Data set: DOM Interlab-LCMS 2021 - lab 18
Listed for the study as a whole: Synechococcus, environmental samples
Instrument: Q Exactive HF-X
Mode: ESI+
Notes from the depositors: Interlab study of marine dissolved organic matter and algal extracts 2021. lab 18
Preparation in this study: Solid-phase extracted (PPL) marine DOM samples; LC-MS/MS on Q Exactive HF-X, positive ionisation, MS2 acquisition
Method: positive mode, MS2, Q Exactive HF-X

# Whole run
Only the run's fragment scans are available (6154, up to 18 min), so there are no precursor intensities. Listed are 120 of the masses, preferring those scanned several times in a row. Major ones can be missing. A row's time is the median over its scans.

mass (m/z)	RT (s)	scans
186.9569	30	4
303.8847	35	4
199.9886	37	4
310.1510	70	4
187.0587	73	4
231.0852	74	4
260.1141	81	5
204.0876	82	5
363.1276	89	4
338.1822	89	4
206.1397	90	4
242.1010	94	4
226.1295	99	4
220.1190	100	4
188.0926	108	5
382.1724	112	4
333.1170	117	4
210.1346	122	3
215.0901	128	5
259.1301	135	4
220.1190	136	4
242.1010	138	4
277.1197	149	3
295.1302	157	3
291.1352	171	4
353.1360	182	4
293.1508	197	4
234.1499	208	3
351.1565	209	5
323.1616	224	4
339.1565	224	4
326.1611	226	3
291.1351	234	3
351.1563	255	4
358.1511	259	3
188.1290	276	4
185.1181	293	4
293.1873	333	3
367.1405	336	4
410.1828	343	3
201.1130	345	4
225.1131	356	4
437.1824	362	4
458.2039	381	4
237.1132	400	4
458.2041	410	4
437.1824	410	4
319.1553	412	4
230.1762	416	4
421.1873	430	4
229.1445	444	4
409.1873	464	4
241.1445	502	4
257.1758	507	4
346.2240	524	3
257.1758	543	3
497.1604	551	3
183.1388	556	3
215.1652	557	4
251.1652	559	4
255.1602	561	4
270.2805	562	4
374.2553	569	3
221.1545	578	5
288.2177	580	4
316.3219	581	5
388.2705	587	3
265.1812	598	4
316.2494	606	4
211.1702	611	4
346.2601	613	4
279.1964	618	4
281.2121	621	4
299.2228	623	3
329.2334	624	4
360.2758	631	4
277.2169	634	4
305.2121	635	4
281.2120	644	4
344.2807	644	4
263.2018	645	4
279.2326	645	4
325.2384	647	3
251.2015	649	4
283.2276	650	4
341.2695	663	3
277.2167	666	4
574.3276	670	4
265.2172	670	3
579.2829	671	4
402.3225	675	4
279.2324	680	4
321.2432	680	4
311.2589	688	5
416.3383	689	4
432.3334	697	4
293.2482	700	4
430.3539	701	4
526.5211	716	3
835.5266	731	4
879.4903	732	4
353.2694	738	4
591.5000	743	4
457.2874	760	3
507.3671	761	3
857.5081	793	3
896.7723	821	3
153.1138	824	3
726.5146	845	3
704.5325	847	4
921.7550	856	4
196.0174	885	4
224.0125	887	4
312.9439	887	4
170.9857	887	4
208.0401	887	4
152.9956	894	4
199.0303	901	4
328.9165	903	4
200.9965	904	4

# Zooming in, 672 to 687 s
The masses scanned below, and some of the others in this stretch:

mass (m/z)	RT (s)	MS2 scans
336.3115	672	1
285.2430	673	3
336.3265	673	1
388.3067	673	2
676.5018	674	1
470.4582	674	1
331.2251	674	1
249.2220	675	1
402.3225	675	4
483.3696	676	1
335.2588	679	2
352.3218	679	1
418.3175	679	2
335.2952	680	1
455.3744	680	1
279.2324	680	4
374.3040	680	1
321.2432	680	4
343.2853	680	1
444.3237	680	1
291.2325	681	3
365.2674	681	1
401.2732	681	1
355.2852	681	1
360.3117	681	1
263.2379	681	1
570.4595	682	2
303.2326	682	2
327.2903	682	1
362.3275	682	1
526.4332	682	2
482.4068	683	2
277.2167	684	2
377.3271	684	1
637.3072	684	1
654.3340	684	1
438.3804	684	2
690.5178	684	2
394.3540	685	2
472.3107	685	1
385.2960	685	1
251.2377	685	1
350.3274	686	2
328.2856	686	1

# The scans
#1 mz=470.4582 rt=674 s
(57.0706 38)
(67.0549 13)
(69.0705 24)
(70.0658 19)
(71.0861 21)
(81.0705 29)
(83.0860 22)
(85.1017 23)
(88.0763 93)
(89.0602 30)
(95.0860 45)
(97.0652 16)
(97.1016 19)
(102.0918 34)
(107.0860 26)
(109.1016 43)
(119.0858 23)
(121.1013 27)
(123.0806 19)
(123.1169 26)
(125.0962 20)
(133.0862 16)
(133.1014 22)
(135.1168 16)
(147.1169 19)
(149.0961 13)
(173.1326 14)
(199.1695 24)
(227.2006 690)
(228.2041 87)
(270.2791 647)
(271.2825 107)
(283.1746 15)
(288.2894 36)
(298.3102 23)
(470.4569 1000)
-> Ion formula C29H60NO3+; adduct and structure open.
Peak formulas, by exact mass: 57.0706 C4H9+; 81.0705 C6H9+; 95.0860 C7H11+; 109.1016 C8H13+; 227.2006 C14H27O2+; 270.2791 C17H36NO+; 288.2894 C17H38NO2+; 470.4569 C29H60NO3+ (precursor)

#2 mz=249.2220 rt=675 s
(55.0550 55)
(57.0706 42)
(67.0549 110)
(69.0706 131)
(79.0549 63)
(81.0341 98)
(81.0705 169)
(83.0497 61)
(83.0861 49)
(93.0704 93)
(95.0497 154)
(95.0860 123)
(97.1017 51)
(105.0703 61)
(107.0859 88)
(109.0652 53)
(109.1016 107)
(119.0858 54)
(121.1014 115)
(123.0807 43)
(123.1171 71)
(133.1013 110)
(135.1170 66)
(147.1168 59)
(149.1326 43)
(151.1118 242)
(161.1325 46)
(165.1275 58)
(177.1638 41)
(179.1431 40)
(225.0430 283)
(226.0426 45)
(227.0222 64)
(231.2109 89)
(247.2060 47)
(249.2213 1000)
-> Ion formula C17H29O+; adduct and structure open.
Peak formulas, by exact mass: 55.0550 C4H7+; 57.0706 C4H9+; 67.0549 C5H7+; 69.0706 C5H9+; 79.0549 C6H7+; 81.0341 C5H5O+; 81.0705 C6H9+; 83.0497 C5H7O+; 83.0861 C6H11+; 93.0704 C7H9+; 95.0497 C6H7O+; 95.0860 C7H11+; 97.1017 C7H13+; 105.0703 C8H9+; 107.0859 C8H11+; 109.0652 C7H9O+; 109.1016 C8H13+; 119.0858 C9H11+; 123.0807 C8H11O+; 123.1171 C9H15+; 133.1013 C10H13+; 135.1170 C10H15+; 147.1168 C11H15+; 149.1326 C11H17+; 151.1118 C10H15O+ (C7H14 lost); 161.1325 C12H17+ (C5H12O lost); 165.1275 C11H17O+ (C6H12 lost); 177.1638 C13H21+ (C4H8O lost); 179.1431 C12H19O+ (C5H10 lost); 231.2109 C17H27+ (H2O lost); 249.2213 C17H29O+ (precursor)

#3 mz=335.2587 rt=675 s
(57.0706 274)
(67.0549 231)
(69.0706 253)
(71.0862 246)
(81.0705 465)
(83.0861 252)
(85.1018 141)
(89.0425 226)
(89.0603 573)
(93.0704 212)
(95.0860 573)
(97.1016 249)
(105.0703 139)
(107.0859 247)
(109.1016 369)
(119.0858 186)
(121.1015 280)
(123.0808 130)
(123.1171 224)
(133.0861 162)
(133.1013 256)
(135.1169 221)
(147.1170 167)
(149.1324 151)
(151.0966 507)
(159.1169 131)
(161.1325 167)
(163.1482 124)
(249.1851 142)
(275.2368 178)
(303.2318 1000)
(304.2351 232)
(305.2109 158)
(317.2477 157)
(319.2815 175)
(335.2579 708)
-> Ion formula C21H35O3+; adduct and structure open.
Peak formulas, by exact mass: 57.0706 C4H9+; 67.0549 C5H7+; 69.0706 C5H9+; 71.0862 C5H11+; 81.0705 C6H9+; 83.0861 C6H11+; 85.1018 C6H13+; 93.0704 C7H9+; 95.0860 C7H11+; 97.1016 C7H13+; 105.0703 C8H9+; 107.0859 C8H11+; 109.1016 C8H13+; 119.0858 C9H11+; 123.0808 C8H11O+; 123.1171 C9H15+; 133.1013 C10H13+; 135.1169 C10H15+; 147.1170 C11H15+; 149.1324 C11H17+; 159.1169 C12H15+; 161.1325 C12H17+; 163.1482 C12H19+; 249.1851 C16H25O2+ (C5H10O lost); 275.2368 C19H31O+ (C2H4O2 lost); 303.2318 C20H31O2+ (CH4O lost); 305.2109 C19H29O3+ (C2H6 lost); 317.2477 C21H33O2+ (H2O lost); 335.2579 C21H35O3+ (precursor)

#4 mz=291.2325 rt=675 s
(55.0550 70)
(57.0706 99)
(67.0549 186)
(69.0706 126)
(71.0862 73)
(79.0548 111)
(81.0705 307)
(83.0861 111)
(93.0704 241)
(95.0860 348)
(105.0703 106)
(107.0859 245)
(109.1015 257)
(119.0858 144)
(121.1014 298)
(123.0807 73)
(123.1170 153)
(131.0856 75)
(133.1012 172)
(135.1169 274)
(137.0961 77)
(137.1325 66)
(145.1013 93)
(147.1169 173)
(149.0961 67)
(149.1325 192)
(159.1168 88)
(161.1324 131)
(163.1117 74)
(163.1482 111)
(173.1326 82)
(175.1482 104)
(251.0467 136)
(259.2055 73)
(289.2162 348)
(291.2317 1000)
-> Ion formula C19H31O2+; adduct and structure open.
Peak formulas, by exact mass: 55.0550 C4H7+; 57.0706 C4H9+; 67.0549 C5H7+; 69.0706 C5H9+; 71.0862 C5H11+; 79.0548 C6H7+; 81.0705 C6H9+; 83.0861 C6H11+; 93.0704 C7H9+; 95.0860 C7H11+; 105.0703 C8H9+; 107.0859 C8H11+; 109.1015 C8H13+; 119.0858 C9H11+; 123.0807 C8H11O+; 123.1170 C9H15+; 131.0856 C10H11+; 133.1012 C10H13+; 135.1169 C10H15+; 137.0961 C9H13O+; 137.1325 C10H17+; 145.1013 C11H13+; 147.1169 C11H15+; 149.0961 C10H13O+; 149.1325 C11H17+; 159.1168 C12H15+; 161.1324 C12H17+; 163.1117 C11H15O+; 163.1482 C12H19+; 173.1326 C13H17+; 175.1482 C13H19+; 259.2055 C18H27O+ (CH4O lost); 291.2317 C19H31O2+ (precursor)

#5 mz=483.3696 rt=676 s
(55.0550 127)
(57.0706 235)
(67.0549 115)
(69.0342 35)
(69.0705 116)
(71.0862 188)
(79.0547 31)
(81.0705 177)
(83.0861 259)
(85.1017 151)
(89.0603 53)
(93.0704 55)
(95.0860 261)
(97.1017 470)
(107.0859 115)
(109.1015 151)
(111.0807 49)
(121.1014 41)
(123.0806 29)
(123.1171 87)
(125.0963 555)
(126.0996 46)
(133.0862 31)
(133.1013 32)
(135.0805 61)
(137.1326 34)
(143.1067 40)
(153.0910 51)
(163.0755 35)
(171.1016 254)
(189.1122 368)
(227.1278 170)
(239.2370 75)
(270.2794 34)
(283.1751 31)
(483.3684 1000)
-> Tentative formulas, best first: C28H51O6+, score 0.87. If right, neutral C28H50O6, [M+H]+. Under C28H51O6+: fragment formulas: 239.2370 C16H31O+, 227.1278 C12H19O4+, 189.1122 C9H17O4+, 171.1016 C9H15O3+, 163.0755 C10H11O2+, 153.0910 C9H13O2+, 143.1067 C8H15O2+, 137.1326 C10H17+, 135.0805 C9H11O+, 133.1013 C10H13+, 125.0963 C8H13O+, 123.1171 C9H15+, 123.0806 C8H11O+, 111.0807 C7H11O+, 109.1015 C8H13+, 107.0859 C8H11+, 97.1017 C7H13+, 95.0860 C7H11+, 93.0704 C7H9+, 85.1017 C6H13+, 83.0861 C6H11+, 81.0705 C6H9+, 79.0547 C6H7+, 71.0862 C5H11+, 69.0705 C5H9+, 69.0342 C4H5O+, 67.0549 C5H7+, 57.0706 C4H9+, 55.0550 C4H7+. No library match. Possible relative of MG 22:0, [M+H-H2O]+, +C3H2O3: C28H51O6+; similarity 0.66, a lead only.

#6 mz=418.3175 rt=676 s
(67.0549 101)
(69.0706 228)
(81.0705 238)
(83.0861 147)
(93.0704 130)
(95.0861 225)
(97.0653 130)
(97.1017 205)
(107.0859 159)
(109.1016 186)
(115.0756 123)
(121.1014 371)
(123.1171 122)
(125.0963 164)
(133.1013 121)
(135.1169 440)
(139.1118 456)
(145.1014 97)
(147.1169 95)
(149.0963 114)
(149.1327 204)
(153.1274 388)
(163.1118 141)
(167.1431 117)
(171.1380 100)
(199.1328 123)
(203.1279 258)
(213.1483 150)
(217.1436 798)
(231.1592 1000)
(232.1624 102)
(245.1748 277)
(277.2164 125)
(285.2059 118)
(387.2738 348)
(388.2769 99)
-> C22H44NO6+; most likely C22H40O6 as [M+NH4]+. No structure assigned.
Peak formulas, by exact mass: 67.0549 C5H7+; 69.0706 C5H9+; 81.0705 C6H9+; 83.0861 C6H11+; 93.0704 C7H9+; 95.0861 C7H11+; 97.0653 C6H9O+; 97.1017 C7H13+; 107.0859 C8H11+; 109.1016 C8H13+; 115.0756 C6H11O2+; 123.1171 C9H15+; 125.0963 C8H13O+; 133.1013 C10H13+; 135.1169 C10H15+; 139.1118 C9H15O+; 145.1014 C11H13+; 147.1169 C11H15+; 149.0963 C10H13O+; 149.1327 C11H17+; 153.1274 C10H17O+; 163.1118 C11H15O+; 167.1431 C11H19O+; 171.1380 C10H19O2+; 199.1328 C11H19O3+; 203.1279 C10H19O4+; 213.1483 C12H21O3+; 217.1436 C11H21O4+; 231.1592 C12H23O4+; 245.1748 C13H25O4+; 285.2059 C16H29O4+; 387.2738 C21H39O6+ (CH5N lost)

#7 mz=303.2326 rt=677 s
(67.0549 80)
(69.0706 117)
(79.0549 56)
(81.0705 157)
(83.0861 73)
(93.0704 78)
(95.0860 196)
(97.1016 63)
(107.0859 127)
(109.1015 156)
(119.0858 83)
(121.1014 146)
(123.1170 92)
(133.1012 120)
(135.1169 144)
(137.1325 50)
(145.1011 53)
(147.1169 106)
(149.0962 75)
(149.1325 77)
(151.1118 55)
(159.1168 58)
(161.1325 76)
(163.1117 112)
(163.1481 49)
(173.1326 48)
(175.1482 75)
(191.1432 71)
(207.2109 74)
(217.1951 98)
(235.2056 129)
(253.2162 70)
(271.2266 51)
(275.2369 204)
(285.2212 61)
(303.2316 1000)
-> Ion formula C20H31O2+; adduct and structure open.
Peak formulas, by exact mass: 67.0549 C5H7+; 69.0706 C5H9+; 79.0549 C6H7+; 81.0705 C6H9+; 83.0861 C6H11+; 93.0704 C7H9+; 95.0860 C7H11+; 97.1016 C7H13+; 107.0859 C8H11+; 109.1015 C8H13+; 119.0858 C9H11+; 123.1170 C9H15+; 133.1012 C10H13+; 135.1169 C10H15+; 137.1325 C10H17+; 145.1011 C11H13+; 147.1169 C11H15+; 149.0962 C10H13O+; 149.1325 C11H17+; 151.1118 C10H15O+; 159.1168 C12H15+; 161.1325 C12H17+; 163.1117 C11H15O+; 163.1481 C12H19+; 173.1326 C13H17+; 175.1482 C13H19+; 191.1432 C13H19O+; 207.2109 C15H27+ (C5H4O2 lost); 217.1951 C16H25+ (C4H6O2 lost); 235.2056 C16H27O+ (C4H4O lost); 253.2162 C16H29O2+ (C4H2 lost); 275.2369 C19H31O+ (CO lost); 285.2212 C20H29O+ (H2O lost); 303.2316 C20H31O2+ (precursor)

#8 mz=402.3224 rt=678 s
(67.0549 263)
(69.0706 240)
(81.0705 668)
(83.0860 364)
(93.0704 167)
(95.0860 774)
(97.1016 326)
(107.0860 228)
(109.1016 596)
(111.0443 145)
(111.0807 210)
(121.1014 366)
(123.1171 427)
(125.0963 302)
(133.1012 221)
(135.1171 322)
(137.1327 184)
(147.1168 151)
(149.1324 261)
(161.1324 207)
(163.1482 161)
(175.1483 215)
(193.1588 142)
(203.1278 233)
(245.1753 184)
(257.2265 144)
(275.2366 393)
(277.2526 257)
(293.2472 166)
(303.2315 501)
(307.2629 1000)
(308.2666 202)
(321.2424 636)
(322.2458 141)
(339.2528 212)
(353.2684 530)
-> C22H44NO5+; most likely C22H40O5 as [M+NH4]+. No structure assigned.
Peak formulas, by exact mass: 67.0549 C5H7+; 69.0706 C5H9+; 81.0705 C6H9+; 83.0860 C6H11+; 93.0704 C7H9+; 95.0860 C7H11+; 97.1016 C7H13+; 107.0860 C8H11+; 109.1016 C8H13+; 111.0443 C6H7O2+; 111.0807 C7H11O+; 123.1171 C9H15+; 125.0963 C8H13O+; 133.1012 C10H13+; 135.1171 C10H15+; 137.1327 C10H17+; 147.1168 C11H15+; 149.1324 C11H17+; 161.1324 C12H17+; 163.1482 C12H19+; 175.1483 C13H19+; 193.1588 C13H21O+; 203.1278 C10H19O4+; 245.1753 C13H25O4+; 257.2265 C19H29+; 275.2366 C19H31O+; 277.2526 C19H33O+; 293.2472 C19H33O2+; 303.2315 C20H31O2+; 307.2629 C20H35O2+; 321.2424 C20H33O3+; 339.2528 C20H35O4+; 353.2684 C21H37O4+

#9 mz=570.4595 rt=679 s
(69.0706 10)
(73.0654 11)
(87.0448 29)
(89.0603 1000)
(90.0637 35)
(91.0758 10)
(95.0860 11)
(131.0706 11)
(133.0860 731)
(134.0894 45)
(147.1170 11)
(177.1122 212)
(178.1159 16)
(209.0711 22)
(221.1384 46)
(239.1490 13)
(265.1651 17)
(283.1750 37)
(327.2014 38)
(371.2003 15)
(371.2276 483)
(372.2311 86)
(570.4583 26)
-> C29H64NO9+; most likely C29H60O9 as [M+NH4]+. No structure assigned. Class: Organooxygen compounds.
Ranked candidates for C29H60O9 [M+NH4]+: CCCCCCCCCCCC(C)OCCOCCOCCOCCOCCOCCOCCOCCO, p=0.26; CCCCCCCCCCCCCOCCOCCOCCOCCOCCOCCOCCOCCO, p=0.14; CCCCCCCCCCC(CC)OCCOCCOCCOCCOCCOCCOCCOCCO (in silico), p=0.04; CCCCCCC(CCCCCC)OCCOCCOCCOCCOCCOCCOCCOCCO (in silico), p=0.03; other, p=0.53
Peak formulas, by exact mass: 89.0603 C4H9O2+; 133.0860 C6H13O3+; 177.1122 C8H17O4+; 221.1384 C10H21O5+; 371.2276 C16H35O9+; 570.4583 C29H64NO9+ (precursor)

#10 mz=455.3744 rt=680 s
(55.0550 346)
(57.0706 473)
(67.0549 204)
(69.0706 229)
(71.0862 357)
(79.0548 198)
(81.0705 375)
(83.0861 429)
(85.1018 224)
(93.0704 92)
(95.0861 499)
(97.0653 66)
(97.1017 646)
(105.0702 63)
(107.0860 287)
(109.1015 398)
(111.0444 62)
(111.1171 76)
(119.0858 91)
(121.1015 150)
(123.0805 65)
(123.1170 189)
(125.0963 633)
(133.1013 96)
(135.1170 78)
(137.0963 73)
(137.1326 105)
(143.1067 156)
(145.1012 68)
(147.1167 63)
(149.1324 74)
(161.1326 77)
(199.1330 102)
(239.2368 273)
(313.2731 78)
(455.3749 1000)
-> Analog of MG 24:1; mass difference +13.9793, +O -H2. Formula C27H50O5, [M+H]+. Probably CH2 oxidized to a carbonyl; the site is not known. The link is tentative.
Peak formulas, by exact mass: 55.0550 C4H7+; 57.0706 C4H9+; 67.0549 C5H7+; 69.0706 C5H9+; 71.0862 C5H11+; 79.0548 C6H7+; 81.0705 C6H9+; 83.0861 C6H11+; 85.1018 C6H13+; 93.0704 C7H9+; 95.0861 C7H11+; 97.0653 C6H9O+; 97.1017 C7H13+; 105.0702 C8H9+; 107.0860 C8H11+; 109.1015 C8H13+; 111.0444 C6H7O2+; 111.1171 C8H15+; 119.0858 C9H11+; 123.0805 C8H11O+; 123.1170 C9H15+; 125.0963 C8H13O+; 133.1013 C10H13+; 135.1170 C10H15+; 137.0963 C9H13O+; 137.1326 C10H17+; 145.1012 C11H13+; 147.1167 C11H15+; 149.1324 C11H17+; 161.1326 C12H17+; 455.3749 C27H51O5+ (precursor)

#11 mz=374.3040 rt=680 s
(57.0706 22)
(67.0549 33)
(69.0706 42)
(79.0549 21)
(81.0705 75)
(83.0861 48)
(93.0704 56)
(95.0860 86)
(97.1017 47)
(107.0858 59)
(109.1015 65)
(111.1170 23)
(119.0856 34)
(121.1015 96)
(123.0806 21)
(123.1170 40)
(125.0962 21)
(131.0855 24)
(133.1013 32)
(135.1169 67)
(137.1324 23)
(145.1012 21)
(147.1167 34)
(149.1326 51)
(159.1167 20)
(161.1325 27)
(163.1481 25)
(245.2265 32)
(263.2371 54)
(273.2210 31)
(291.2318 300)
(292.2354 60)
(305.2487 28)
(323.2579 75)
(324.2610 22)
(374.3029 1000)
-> Ion formula C22H41NNaO2+; adduct and structure open. This ion alone may not settle the call.
Peak formulas, by exact mass: 57.0706 C4H9+; 67.0549 C5H7+; 69.0706 C5H9+; 79.0549 C6H7+; 81.0705 C6H9+; 83.0861 C6H11+; 93.0704 C7H9+; 95.0860 C7H11+; 97.1017 C7H13+; 107.0858 C8H11+; 109.1015 C8H13+; 111.1170 C8H15+; 119.0856 C9H11+; 123.0806 C8H11O+; 123.1170 C9H15+; 125.0962 C8H13O+; 131.0855 C10H11+; 133.1013 C10H13+; 135.1169 C10H15+; 137.1324 C10H17+; 145.1012 C11H13+; 147.1167 C11H15+; 149.1326 C11H17+; 159.1167 C12H15+; 161.1325 C12H17+; 163.1481 C12H19+; 245.2265 C18H29+; 263.2371 C18H31O+; 291.2318 C19H31O2+; 305.2487 C20H33O2+; 374.3029 C22H41NNaO2+ (precursor)

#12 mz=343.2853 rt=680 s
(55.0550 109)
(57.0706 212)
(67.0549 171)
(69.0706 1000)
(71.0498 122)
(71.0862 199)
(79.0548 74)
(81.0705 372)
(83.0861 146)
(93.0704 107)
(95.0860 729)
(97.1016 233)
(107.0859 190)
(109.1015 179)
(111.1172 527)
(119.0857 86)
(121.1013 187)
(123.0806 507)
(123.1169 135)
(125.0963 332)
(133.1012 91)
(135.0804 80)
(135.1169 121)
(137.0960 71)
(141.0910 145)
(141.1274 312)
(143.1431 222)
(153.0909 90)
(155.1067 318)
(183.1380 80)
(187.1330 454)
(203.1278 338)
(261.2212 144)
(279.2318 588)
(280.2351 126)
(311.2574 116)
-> C20H39O4+; most likely C20H38O4 as [M+H]+. No structure assigned.
Peak formulas, by exact mass: 55.0550 C4H7+; 57.0706 C4H9+; 67.0549 C5H7+; 69.0706 C5H9+; 71.0498 C4H7O+; 71.0862 C5H11+; 79.0548 C6H7+; 81.0705 C6H9+; 83.0861 C6H11+; 93.0704 C7H9+; 95.0860 C7H11+; 97.1016 C7H13+; 107.0859 C8H11+; 109.1015 C8H13+; 111.1172 C8H15+; 119.0857 C9H11+; 123.0806 C8H11O+; 123.1169 C9H15+; 125.0963 C8H13O+; 133.1012 C10H13+; 135.0804 C9H11O+; 135.1169 C10H15+; 137.0960 C9H13O+; 141.0910 C8H13O2+; 141.1274 C9H17O+; 143.1431 C9H19O+; 153.0909 C9H13O2+; 155.1067 C9H15O2+; 183.1380 C11H19O2+; 187.1330 C10H19O3+; 203.1278 C10H19O4+; 261.2212 C18H29O+; 279.2318 C18H31O2+; 311.2574 C19H35O3+ (CH4O lost)

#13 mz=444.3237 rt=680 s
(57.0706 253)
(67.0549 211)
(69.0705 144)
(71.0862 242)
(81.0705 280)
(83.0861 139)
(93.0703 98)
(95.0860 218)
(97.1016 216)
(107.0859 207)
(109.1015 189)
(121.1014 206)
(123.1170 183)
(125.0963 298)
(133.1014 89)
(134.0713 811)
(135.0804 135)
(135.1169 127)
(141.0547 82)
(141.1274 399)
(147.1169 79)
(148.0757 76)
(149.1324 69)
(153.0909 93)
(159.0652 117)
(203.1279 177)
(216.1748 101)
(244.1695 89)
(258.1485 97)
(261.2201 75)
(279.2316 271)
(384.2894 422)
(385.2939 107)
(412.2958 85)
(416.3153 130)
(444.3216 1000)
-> Precursor loses CH4O to 412.2958. Tentative formulas, best first: C26H42N3O3+, score 0.53. If right, neutral C26H41N3O3, [M+H]+. Under C26H42N3O3+: fragments: 412.2958 C25H38N3O2+, 384.2894 C25H38NO2+, 279.2316 C18H31O2+, 258.1485 C16H20NO2+, 244.1695 C16H22NO+, 216.1748 C15H22N+, 153.0909 C9H13O2+, 149.1324 C11H17+, 148.0757 C9H10NO+, 147.1169 C11H15+, 141.1274 C9H17O+, 141.0547 C7H9O3+, 135.1169 C10H15+, 135.0804 C9H11O+, 134.0713 C7H8N3+, 133.1014 C10H13+, 125.0963 C8H13O+, 123.1170 C9H15+, 109.1015 C8H13+, 107.0859 C8H11+, 97.1016 C7H13+, 95.0860 C7H11+, 93.0703 C7H9+, 83.0861 C6H11+, 81.0705 C6H9+, 71.0862 C5H11+, 69.0705 C5H9+, 67.0549 C5H7+, 57.0706 C4H9+. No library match.

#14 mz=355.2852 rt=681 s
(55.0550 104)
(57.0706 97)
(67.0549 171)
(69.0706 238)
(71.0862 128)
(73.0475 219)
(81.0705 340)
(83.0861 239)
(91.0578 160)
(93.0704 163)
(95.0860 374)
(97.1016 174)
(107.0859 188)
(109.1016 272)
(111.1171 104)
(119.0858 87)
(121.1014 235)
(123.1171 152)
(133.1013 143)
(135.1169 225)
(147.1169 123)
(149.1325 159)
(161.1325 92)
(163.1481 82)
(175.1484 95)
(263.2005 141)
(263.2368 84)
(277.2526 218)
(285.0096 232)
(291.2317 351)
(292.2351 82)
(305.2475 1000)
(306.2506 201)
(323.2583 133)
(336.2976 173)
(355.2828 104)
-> Ion formula C21H39O4+; adduct and structure open.
Peak formulas, by exact mass: 55.0550 C4H7+; 57.0706 C4H9+; 67.0549 C5H7+; 69.0706 C5H9+; 71.0862 C5H11+; 81.0705 C6H9+; 83.0861 C6H11+; 93.0704 C7H9+; 95.0860 C7H11+; 97.1016 C7H13+; 107.0859 C8H11+; 109.1016 C8H13+; 111.1171 C8H15+; 119.0858 C9H11+; 123.1171 C9H15+; 133.1013 C10H13+; 135.1169 C10H15+; 147.1169 C11H15+; 149.1325 C11H17+; 161.1325 C12H17+; 163.1481 C12H19+; 175.1484 C13H19+; 263.2368 C18H31O+ (C3H8O3 lost); 277.2526 C19H33O+ (C2H6O3 lost); 291.2317 C19H31O2+; 305.2475 C20H33O2+; 323.2583 C20H35O3+ (CH4O lost); 355.2828 C21H39O4+ (precursor)

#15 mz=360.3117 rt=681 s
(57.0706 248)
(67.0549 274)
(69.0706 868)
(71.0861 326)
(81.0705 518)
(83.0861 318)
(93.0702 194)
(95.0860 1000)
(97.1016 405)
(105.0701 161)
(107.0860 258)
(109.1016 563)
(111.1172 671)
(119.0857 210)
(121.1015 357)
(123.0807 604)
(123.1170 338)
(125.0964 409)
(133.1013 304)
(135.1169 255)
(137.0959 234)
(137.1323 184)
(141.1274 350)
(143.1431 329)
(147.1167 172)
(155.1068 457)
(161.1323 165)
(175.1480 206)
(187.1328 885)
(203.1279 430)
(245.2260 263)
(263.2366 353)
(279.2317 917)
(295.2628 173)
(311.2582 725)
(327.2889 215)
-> Appears at about the same time as scan 12, and the two masses fit one molecule, C20H38O4, as [M+H]+ there and [M+NH4]+ here. So this ion is probably C20H42NO4+.
Peak formulas, by exact mass: 57.0706 C4H9+; 67.0549 C5H7+; 69.0706 C5H9+; 71.0861 C5H11+; 81.0705 C6H9+; 83.0861 C6H11+; 93.0702 C7H9+; 95.0860 C7H11+; 97.1016 C7H13+; 105.0701 C8H9+; 107.0860 C8H11+; 109.1016 C8H13+; 111.1172 C8H15+; 119.0857 C9H11+; 123.0807 C8H11O+; 123.1170 C9H15+; 125.0964 C8H13O+; 133.1013 C10H13+; 135.1169 C10H15+; 137.0959 C9H13O+; 137.1323 C10H17+; 141.1274 C9H17O+; 143.1431 C9H19O+; 147.1167 C11H15+; 155.1068 C9H15O2+; 161.1323 C12H17+; 175.1480 C13H19+; 187.1328 C10H19O3+; 203.1279 C10H19O4+; 245.2260 C18H29+; 263.2366 C18H31O+; 279.2317 C18H31O2+; 295.2628 C19H35O2+; 311.2582 C19H35O3+

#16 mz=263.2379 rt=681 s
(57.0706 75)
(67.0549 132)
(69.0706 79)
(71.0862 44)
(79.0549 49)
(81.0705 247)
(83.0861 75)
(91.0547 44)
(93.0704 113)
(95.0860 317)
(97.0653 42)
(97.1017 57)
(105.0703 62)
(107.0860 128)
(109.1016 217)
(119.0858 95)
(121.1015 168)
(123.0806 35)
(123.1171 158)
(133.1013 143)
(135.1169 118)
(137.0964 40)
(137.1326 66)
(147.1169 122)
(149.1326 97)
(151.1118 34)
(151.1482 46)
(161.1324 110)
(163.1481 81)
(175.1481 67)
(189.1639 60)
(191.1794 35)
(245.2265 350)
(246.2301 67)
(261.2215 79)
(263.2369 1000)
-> Ion formula C18H31O+; adduct and structure open. Class: Fatty Acyls.
Peak formulas, by exact mass: 57.0706 C4H9+; 67.0549 C5H7+; 69.0706 C5H9+; 71.0862 C5H11+; 79.0549 C6H7+; 81.0705 C6H9+; 83.0861 C6H11+; 91.0547 C7H7+; 93.0704 C7H9+; 95.0860 C7H11+; 97.0653 C6H9O+; 97.1017 C7H13+; 105.0703 C8H9+; 107.0860 C8H11+; 109.1016 C8H13+; 119.0858 C9H11+; 123.0806 C8H11O+; 123.1171 C9H15+; 133.1013 C10H13+; 135.1169 C10H15+; 137.0964 C9H13O+; 137.1326 C10H17+; 147.1169 C11H15+; 149.1326 C11H17+; 151.1118 C10H15O+; 151.1482 C11H19+; 161.1324 C12H17+; 163.1481 C12H19+; 175.1481 C13H19+ (C5H12O lost); 189.1639 C14H21+ (C4H10O lost); 191.1794 C14H23+ (C4H8O lost); 245.2265 C18H29+ (H2O lost); 263.2369 C18H31O+ (precursor)

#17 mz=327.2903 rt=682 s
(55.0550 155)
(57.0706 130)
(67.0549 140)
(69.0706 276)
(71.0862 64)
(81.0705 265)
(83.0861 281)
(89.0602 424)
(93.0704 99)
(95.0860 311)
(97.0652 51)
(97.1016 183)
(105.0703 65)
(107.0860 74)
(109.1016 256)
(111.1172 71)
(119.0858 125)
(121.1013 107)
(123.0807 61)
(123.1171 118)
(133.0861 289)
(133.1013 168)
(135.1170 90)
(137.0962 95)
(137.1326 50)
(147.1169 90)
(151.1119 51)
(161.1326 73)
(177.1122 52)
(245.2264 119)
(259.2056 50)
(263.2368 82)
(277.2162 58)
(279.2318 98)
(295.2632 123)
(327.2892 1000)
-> Ion formula C20H39O3+; adduct and structure open.
Ranked candidates for C20H38O3 [M+H]+: ethyl 8-(3-octyloxiran-2-yl)octanoate, CCCCCCCCC1OC1CCCCCCCC(=O)OCC, p=0.05; other, p=0.95
Peak formulas, by exact mass: 55.0550 C4H7+; 57.0706 C4H9+; 67.0549 C5H7+; 69.0706 C5H9+; 71.0862 C5H11+; 81.0705 C6H9+; 83.0861 C6H11+; 93.0704 C7H9+; 95.0860 C7H11+; 97.0652 C6H9O+; 97.1016 C7H13+; 105.0703 C8H9+; 107.0860 C8H11+; 109.1016 C8H13+; 111.1172 C8H15+; 119.0858 C9H11+; 123.0807 C8H11O+; 123.1171 C9H15+; 133.1013 C10H13+; 135.1170 C10H15+; 137.0962 C9H13O+; 137.1326 C10H17+; 147.1169 C11H15+; 151.1119 C10H15O+; 161.1326 C12H17+; 245.2264 C18H29+; 263.2368 C18H31O+; 279.2318 C18H31O2+; 295.2632 C19H35O2+ (CH4O lost); 327.2892 C20H39O3+ (precursor)

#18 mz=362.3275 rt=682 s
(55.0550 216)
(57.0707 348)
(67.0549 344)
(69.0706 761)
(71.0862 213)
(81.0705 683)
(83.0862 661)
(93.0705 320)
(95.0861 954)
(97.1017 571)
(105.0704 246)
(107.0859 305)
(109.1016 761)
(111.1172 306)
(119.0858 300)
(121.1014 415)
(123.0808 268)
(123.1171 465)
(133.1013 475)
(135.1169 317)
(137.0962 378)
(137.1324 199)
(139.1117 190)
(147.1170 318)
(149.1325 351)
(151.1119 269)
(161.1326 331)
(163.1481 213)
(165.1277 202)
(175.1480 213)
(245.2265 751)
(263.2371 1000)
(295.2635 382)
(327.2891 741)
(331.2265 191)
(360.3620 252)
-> C20H44NO4+; most likely C20H40O4 as [M+NH4]+. No structure assigned. Class: Fatty Acyls.
Peak formulas, by exact mass: 55.0550 C4H7+; 57.0707 C4H9+; 67.0549 C5H7+; 69.0706 C5H9+; 71.0862 C5H11+; 81.0705 C6H9+; 83.0862 C6H11+; 93.0705 C7H9+; 95.0861 C7H11+; 97.1017 C7H13+; 105.0704 C8H9+; 107.0859 C8H11+; 109.1016 C8H13+; 111.1172 C8H15+; 119.0858 C9H11+; 123.0808 C8H11O+; 123.1171 C9H15+; 133.1013 C10H13+; 135.1169 C10H15+; 137.0962 C9H13O+; 137.1324 C10H17+; 139.1117 C9H15O+; 147.1170 C11H15+; 149.1325 C11H17+; 151.1119 C10H15O+; 161.1326 C12H17+; 163.1481 C12H19+; 165.1277 C11H17O+; 175.1480 C13H19+; 245.2265 C18H29+; 263.2371 C18H31O+; 295.2635 C19H35O2+; 327.2891 C20H39O3+ (H2O + NH3 lost)

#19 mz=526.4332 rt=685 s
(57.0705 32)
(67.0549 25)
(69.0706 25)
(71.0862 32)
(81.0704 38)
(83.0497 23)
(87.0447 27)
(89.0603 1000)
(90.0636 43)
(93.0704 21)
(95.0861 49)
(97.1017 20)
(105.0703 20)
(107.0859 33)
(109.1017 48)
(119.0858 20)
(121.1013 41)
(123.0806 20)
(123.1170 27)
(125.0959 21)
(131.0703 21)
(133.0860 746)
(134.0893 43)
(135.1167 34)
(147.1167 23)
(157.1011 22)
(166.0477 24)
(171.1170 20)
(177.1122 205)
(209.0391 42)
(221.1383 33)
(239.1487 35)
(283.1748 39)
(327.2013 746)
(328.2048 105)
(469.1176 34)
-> C27H60NO8+; most likely C27H56O8 as [M+NH4]+. No structure assigned. Class: Organooxygen compounds.
Ranked candidates for C27H56O8 [M+NH4]+: CCCCCCCCCCCCCOCCOCCOCCOCCOCCOCCOCCO, p=0.19; CCCCCCCCCCCC(C)OCCOCCOCCOCCOCCOCCOCCO (in silico), p=0.10; other, p=0.71
Peak formulas, by exact mass: 95.0861 C7H11+; 109.1017 C8H13+; 327.2013 C14H31O8+

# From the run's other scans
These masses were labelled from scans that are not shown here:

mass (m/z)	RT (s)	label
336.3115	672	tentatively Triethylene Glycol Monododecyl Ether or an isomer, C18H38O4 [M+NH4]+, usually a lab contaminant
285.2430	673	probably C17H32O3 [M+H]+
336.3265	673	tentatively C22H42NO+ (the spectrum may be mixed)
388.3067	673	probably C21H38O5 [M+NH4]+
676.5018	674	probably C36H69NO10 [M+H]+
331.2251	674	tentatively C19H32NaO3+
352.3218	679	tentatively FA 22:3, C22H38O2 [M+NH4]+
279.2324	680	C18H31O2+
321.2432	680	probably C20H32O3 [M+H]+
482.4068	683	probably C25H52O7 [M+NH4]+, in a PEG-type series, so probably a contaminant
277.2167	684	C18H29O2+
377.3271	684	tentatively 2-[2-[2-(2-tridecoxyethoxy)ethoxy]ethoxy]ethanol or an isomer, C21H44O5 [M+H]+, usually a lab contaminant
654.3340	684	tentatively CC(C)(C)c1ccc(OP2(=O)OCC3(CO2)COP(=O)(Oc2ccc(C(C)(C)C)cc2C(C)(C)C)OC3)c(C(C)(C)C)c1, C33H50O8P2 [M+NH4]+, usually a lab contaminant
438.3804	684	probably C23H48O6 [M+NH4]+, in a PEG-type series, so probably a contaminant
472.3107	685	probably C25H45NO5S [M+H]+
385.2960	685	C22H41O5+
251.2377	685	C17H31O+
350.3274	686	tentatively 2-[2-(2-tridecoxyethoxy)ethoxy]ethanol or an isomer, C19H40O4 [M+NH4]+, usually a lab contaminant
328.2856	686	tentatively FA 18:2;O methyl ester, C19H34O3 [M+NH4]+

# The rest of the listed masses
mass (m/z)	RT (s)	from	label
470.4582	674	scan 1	C29H60NO3+
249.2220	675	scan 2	C17H29O+
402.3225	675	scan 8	probably C22H40O5 [M+NH4]+
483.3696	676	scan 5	unassigned
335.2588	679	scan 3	C21H35O3+
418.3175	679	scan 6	probably C22H40O6 [M+NH4]+
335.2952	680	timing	probably [M+H]+ of the molecule that gives 352.3218 (tentatively FA 22:3)
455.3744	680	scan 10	probably C27H50O5 [M+H]+
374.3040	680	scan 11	probably C22H41NNaO2+
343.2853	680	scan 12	probably C20H38O4 [M+H]+
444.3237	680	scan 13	unassigned
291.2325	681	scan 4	C19H31O2+
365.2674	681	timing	probably [M+Na]+ of the molecule that gives 343.2853 (C20H38O4)
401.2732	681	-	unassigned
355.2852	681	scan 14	C21H39O4+
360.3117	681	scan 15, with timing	probably [M+NH4]+ of the molecule that gives 343.2853 (C20H38O4)
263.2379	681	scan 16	C18H31O+
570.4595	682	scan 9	probably C29H60O9 [M+NH4]+, in a PEG-type series, so probably a contaminant
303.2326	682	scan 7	C20H31O2+
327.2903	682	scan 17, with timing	probably [M+H-H2O]+ of the molecule that gives 362.3275 (C20H40O4)
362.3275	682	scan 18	probably C20H40O4 [M+NH4]+
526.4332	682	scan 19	probably C27H56O8 [M+NH4]+, in a PEG-type series, so probably a contaminant
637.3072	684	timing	probably [M+H]+ of the molecule that gives 654.3340 (C33H50O8P2), usually a lab contaminant
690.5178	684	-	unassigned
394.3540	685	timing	probably [M+NH4]+ of the molecule that gives 377.3271 (C21H44O5), usually a lab contaminant

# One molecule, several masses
- At 679 s, 2 masses probably come from one molecule, tentatively FA 22:3 (C22H38O2): 352.3218 [M+NH4]+ and 335.2952 [M+H]+.
- At 680 s, 3 masses probably come from one molecule, C20H38O4: 343.2853 [M+H]+, 365.2674 [M+Na]+ and 360.3117 [M+NH4]+.
- At 682 s, 2 masses probably come from one molecule, C20H40O4: 362.3275 [M+NH4]+ and 327.2903 [M+H-H2O]+.
- At 684 s, 2 masses probably come from one molecule, tentatively 2-[2-[2-(2-tridecoxyethoxy)ethoxy]ethoxy]ethanol or an isomer (C21H44O5), usually a lab contaminant: 377.3271 [M+H]+ and 394.3540 [M+NH4]+.
- At 684 s, 2 masses probably come from one molecule, tentatively CC(C)(C)c1ccc(OP2(=O)OCC3(CO2)COP(=O)(Oc2ccc(C(C)(C)C)cc2C(C)(C)C)OC3)c(C(C)(C)C)c1 (C33H50O8P2), usually a lab contaminant: 654.3340 [M+NH4]+ and 637.3072 [M+H]+.